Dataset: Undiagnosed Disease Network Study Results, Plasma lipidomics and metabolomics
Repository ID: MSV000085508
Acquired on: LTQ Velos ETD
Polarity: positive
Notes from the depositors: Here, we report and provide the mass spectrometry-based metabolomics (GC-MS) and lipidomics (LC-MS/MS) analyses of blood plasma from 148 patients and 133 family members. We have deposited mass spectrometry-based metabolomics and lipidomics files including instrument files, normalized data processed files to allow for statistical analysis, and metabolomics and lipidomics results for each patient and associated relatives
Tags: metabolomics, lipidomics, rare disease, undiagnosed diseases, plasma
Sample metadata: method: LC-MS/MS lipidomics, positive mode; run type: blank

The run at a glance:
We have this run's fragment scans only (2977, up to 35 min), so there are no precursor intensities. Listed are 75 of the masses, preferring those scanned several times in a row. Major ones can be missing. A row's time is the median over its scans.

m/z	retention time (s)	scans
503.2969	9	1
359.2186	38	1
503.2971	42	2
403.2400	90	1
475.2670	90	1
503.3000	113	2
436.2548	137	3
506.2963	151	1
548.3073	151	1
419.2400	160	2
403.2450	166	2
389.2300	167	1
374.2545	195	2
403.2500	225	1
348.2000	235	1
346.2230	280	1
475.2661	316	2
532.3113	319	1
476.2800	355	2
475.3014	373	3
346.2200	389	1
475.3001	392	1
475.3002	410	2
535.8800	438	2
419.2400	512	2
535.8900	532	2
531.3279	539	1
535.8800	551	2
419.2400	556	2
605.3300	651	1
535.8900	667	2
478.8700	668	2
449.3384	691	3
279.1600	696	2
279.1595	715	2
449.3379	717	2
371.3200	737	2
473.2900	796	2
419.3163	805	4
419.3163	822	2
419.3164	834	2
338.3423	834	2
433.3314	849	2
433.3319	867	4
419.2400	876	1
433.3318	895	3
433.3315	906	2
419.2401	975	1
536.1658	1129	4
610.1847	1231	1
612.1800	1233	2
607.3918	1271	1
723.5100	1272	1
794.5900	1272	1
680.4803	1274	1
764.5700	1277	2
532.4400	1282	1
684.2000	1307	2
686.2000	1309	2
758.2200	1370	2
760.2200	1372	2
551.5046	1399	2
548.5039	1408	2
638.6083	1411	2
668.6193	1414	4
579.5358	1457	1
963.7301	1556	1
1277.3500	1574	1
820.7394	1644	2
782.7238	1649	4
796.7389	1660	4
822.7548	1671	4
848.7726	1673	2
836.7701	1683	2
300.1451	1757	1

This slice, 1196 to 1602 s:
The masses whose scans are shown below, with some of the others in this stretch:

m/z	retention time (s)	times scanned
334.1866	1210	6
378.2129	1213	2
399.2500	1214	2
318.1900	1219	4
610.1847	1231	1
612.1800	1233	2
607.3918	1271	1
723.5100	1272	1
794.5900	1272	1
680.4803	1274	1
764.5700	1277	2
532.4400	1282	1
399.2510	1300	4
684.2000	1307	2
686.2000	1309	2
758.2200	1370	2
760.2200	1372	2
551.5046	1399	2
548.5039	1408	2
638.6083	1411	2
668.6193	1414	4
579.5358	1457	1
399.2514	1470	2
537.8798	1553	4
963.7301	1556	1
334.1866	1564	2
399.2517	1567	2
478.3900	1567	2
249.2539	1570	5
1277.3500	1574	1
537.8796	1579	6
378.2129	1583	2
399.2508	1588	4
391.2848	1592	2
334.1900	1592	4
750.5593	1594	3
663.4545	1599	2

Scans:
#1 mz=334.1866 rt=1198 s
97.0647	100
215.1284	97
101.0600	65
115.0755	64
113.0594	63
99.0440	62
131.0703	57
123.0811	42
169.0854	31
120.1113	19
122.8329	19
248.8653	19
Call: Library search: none. No formula scored well. By mass alone: 131.0703 C6H11O3+, 115.0755 C6H11O2+, 113.0594 C6H9O2+, 101.0600 C5H9O2+, 99.0440 C5H7O2+, 97.0647 C6H9O+.

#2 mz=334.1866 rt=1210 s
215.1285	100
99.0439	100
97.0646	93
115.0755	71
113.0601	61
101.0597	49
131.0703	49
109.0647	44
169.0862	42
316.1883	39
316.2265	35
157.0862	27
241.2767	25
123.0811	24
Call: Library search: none. No formula scored well. By mass alone: 169.0862 C9H13O3+, 157.0862 C8H13O3+, 131.0703 C6H11O3+, 115.0755 C6H11O2+, 113.0601 C6H9O2+, 109.0647 C7H9O+, 101.0597 C5H9O2+, 99.0439 C5H7O2+, 97.0646 C6H9O+.

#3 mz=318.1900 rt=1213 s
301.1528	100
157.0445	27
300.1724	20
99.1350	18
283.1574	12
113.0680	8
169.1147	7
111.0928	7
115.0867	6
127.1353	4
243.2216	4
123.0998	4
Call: Composition C15H28NO6+; not identified further. This scan alone may not settle the call.

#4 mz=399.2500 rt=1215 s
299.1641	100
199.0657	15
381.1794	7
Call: Composition C18H40O7P+; not identified further. This scan alone may not settle the call.

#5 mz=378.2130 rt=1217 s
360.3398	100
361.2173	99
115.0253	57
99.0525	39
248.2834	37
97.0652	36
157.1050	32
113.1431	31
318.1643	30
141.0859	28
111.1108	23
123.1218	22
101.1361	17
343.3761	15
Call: Tentative composition C17H32NO8+. This scan alone may not settle the call.

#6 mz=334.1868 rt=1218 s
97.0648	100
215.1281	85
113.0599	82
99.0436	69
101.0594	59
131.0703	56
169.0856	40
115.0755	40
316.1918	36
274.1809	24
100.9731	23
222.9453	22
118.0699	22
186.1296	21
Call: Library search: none. No formula scored well. By mass alone: 131.0703 C6H11O3+, 115.0755 C6H11O2+, 113.0599 C6H9O2+, 101.0594 C5H9O2+, 97.0648 C6H9O+.

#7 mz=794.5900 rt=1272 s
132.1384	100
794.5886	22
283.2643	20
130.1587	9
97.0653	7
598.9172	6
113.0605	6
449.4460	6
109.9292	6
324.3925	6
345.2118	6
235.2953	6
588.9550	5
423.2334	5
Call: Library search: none. No formula scored well. By mass alone: 132.1384 C7H18NO+, 130.1587 C8H20N+, 97.0653 C6H9O+.

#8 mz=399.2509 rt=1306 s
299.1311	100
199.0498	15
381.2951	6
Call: Composition C18H40O7P+; not identified further. This scan alone may not settle the call. Some main peaks are unassigned, so the spectrum may be mixed.

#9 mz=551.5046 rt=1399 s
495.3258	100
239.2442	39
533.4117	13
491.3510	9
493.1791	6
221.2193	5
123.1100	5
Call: Composition C35H67O4+; not identified further. This scan alone may not settle the call.

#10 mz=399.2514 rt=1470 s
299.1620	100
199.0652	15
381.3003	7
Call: [M+H]+ of C18H39O7P, probably Tri(butoxyethyl)phosphate, CCCCOCCOP(=O)(OCCOCCCC)OCCOCCCC. Estimated probability 0.85. Class: Organic phosphoric acids and derivatives. This scan alone may not settle the call.
Possible structures for C18H39O7P [M+H]+ (probability): 0.85 Tri(butoxyethyl)phosphate, CCCCOCCOP(=O)(OCCOCCCC)OCCOCCCC; 0.15 something else
Annotated peaks: m/z 299.1620 C12H28O6P+ (piece *OP(=O)(OCCOCCCC)OCCOCCCC)

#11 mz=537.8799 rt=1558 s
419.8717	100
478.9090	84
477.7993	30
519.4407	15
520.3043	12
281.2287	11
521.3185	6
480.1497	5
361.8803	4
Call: Likely inorganic or metal-containing ion. This scan alone may not settle the call. Estimated probability 0.78.

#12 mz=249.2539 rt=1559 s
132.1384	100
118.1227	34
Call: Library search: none. No formula scored well. By mass alone: 132.1384 C7H18NO+, 118.1227 C6H16NO+.

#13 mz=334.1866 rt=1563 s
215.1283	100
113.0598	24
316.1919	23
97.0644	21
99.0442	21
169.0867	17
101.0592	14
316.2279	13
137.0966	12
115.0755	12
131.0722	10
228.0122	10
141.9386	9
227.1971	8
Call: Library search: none. No formula scored well. By mass alone: 137.0966 C9H13O+, 115.0755 C6H11O2+, 113.0598 C6H9O2+, 99.0442 C5H7O2+, 97.0644 C6H9O+.

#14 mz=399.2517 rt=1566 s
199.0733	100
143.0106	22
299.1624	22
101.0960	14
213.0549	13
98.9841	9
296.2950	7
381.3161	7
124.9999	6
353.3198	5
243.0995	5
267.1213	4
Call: [M+H]+ of C18H39O7P, probably Tri(butoxyethyl)phosphate, CCCCOCCOP(=O)(OCCOCCCC)OCCOCCCC. Estimated probability 0.90. Class: Organic phosphoric acids and derivatives.
Possible structures for C18H39O7P [M+H]+ (probability): 0.90 Tri(butoxyethyl)phosphate, CCCCOCCOP(=O)(OCCOCCCC)OCCOCCCC; 0.10 something else
Annotated peaks: m/z 98.9841 H4O4P+; m/z 101.0960 C6H13O+ (piece *CCOCCCC); m/z 124.9999 C2H6O4P+; m/z 143.0106 C2H8O5P+; m/z 199.0733 C6H16O5P+; m/z 243.0995 C8H20O6P+; m/z 299.1624 C12H28O6P+ (piece *OP(=O)(OCCOCCCC)OCCOCCCC)

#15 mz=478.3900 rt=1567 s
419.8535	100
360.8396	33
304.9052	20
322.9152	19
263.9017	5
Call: Tentative composition C29H52NO4+. This scan alone may not settle the call. Some main peaks are unassigned, so the spectrum may be mixed.

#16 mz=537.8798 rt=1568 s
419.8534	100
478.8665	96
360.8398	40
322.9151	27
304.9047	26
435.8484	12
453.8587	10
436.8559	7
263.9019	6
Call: Likely inorganic or metal-containing ion. Estimated probability 0.80.

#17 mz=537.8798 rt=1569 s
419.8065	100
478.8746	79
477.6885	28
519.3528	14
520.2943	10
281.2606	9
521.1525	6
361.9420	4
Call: Likely inorganic or metal-containing ion. Estimated probability 0.80.

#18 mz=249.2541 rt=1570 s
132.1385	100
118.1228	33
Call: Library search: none. No formula scored well. By mass alone: 132.1385 C7H18NO+, 118.1228 C6H16NO+.

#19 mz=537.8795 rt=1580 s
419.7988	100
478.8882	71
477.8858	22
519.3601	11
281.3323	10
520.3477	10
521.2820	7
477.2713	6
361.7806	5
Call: Likely inorganic or metal-containing ion. This scan alone may not settle the call. Estimated probability 0.78.

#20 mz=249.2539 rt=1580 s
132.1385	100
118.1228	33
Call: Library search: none. No formula scored well. By mass alone: 132.1385 C7H18NO+, 118.1228 C6H16NO+.

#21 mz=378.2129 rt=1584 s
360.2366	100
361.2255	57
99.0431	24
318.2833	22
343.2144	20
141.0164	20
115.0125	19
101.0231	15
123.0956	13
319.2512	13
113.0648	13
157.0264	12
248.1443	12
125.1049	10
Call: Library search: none. No formula scored well. By mass alone: 101.0231 C4H5O3+.

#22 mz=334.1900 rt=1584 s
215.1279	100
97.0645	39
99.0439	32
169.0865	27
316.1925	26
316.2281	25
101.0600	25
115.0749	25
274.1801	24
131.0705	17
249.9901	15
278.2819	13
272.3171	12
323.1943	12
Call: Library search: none. No formula scored well. By mass alone: 169.0865 C9H13O3+, 131.0705 C6H11O3+, 115.0749 C6H11O2+, 101.0600 C5H9O2+, 99.0439 C5H7O2+, 97.0645 C6H9O+.

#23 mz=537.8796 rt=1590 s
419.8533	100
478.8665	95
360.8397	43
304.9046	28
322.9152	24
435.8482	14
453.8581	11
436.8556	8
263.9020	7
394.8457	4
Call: Likely inorganic or metal-containing ion. Estimated probability 0.80.

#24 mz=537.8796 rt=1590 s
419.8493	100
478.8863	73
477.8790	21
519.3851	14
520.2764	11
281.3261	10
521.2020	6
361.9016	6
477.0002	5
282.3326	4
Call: Likely inorganic or metal-containing ion. This scan alone may not settle the call. Estimated probability 0.78.

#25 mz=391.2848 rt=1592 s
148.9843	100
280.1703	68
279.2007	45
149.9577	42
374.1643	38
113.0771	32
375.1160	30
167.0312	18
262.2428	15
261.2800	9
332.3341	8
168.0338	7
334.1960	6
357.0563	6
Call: Tentative composition C24H39O4+. This scan alone may not settle the call. Some main peaks are unassigned, so the spectrum may be mixed.

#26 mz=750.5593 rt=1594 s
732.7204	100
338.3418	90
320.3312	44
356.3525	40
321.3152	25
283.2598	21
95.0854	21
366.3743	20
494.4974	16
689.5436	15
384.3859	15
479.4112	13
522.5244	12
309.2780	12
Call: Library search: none. No formula scored well. By mass alone: 95.0854 C7H11+.

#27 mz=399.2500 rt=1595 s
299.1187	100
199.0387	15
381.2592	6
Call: Composition C18H40O7P+; not identified further. This scan alone may not settle the call. Some main peaks are unassigned, so the spectrum may be mixed.

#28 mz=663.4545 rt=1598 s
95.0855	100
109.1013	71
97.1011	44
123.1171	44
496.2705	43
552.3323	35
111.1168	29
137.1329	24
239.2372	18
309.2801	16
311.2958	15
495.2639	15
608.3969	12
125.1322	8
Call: Tentatively Tris(2,4-di-tert-butylphenyl)phosphate, CC(C)(C)c1ccc(OP(=O)(Oc2ccc(C(C)(C)C)cc2C(C)(C)C)Oc2ccc(C(C)(C)C)cc2C(C)(C)C)c(C(C)(C)C)c1 (C42H63O4P, [M+H]+). This scan alone may not settle the call. Estimated probability 0.61.
Possible structures for C42H63O4P [M+H]+ (probability): 0.61 Tris(2,4-di-tert-butylphenyl)phosphate, CC(C)(C)c1ccc(OP(=O)(Oc2ccc(C(C)(C)C)cc2C(C)(C)C)Oc2ccc(C(C)(C)C)cc2C(C)(C)C)c(C(C)(C)C)c1; 0.39 something else
Annotated peaks: m/z 95.0855 C7H11+; m/z 97.1011 C7H13+; m/z 109.1013 C8H13+; m/z 111.1168 C8H15+; m/z 123.1171 C9H15+; m/z 125.1322 C9H17+; m/z 137.1329 C10H17+; m/z 239.2372 C16H31O+

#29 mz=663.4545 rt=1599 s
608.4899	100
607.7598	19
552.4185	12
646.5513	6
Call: Tentative composition C42H64O4P+. This scan alone may not settle the call. Some main peaks are unassigned, so the spectrum may be mixed.

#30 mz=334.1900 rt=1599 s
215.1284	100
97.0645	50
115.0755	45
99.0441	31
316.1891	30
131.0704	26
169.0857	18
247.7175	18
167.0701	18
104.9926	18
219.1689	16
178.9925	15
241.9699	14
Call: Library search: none. No formula scored well. By mass alone: 131.0704 C6H11O3+, 115.0755 C6H11O2+, 99.0441 C5H7O2+, 97.0645 C6H9O+.

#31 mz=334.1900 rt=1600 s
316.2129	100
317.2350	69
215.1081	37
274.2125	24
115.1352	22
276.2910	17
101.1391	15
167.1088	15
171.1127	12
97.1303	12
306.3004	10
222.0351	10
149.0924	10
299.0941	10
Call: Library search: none. No formula scored well. By mass alone: 171.1127 C8H15N2O2+, 149.0924 C5H13N2O3+.

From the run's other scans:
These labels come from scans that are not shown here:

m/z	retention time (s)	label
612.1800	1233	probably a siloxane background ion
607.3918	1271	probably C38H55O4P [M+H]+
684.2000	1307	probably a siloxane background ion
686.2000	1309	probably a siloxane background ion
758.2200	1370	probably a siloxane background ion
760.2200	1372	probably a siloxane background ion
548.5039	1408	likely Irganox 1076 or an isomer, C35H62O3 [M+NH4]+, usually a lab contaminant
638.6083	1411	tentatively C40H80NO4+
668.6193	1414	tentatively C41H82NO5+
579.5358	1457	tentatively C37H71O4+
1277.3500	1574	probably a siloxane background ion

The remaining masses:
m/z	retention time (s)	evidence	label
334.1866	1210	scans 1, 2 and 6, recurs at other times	unassigned (perhaps background, or a peak's tail)
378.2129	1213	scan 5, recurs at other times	tentatively C17H32NO8+ (perhaps background, or a peak's tail)
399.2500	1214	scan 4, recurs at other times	probably C18H40O7P+ (perhaps background, or a peak's tail)
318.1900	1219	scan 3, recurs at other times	probably C15H28NO6+ (perhaps background, or a peak's tail)
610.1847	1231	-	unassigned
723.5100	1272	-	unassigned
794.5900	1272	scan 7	unassigned
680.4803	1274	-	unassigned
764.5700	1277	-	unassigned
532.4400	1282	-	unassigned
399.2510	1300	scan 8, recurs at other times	probably C18H40O7P+ (the spectrum may be mixed) (perhaps background, or a peak's tail)
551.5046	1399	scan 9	probably C35H67O4+
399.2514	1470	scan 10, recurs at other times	likely Tri(butoxyethyl)phosphate, C18H39O7P [M+H]+, usually a lab contaminant (perhaps background, or a peak's tail)
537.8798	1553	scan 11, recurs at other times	probably an inorganic or metal-containing ion (perhaps background, or a peak's tail)
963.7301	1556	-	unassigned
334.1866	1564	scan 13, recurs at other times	unassigned (perhaps background, or a peak's tail)
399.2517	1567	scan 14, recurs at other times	likely Tri(butoxyethyl)phosphate, C18H39O7P [M+H]+, usually a lab contaminant (perhaps background, or a peak's tail)
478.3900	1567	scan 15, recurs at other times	tentatively C29H52NO4+ (the spectrum may be mixed) (perhaps background, or a peak's tail)
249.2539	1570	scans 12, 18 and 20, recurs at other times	unassigned (perhaps background, or a peak's tail)
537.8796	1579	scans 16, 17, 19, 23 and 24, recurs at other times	probably an inorganic or metal-containing ion (perhaps background, or a peak's tail)
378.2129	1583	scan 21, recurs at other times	unassigned (perhaps background, or a peak's tail)
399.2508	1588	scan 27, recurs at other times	probably C18H40O7P+ (the spectrum may be mixed) (perhaps background, or a peak's tail)
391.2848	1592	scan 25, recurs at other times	tentatively C24H39O4+ (the spectrum may be mixed) (perhaps background, or a peak's tail)
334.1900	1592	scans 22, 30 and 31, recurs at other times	unassigned (perhaps background, or a peak's tail)
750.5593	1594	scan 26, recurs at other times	unassigned (perhaps background, or a peak's tail)
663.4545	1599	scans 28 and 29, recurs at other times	tentatively Tris(2,4-di-tert-butylphenyl)phosphate, C42H63O4P [M+H]+, usually a lab contaminant (perhaps background, or a peak's tail)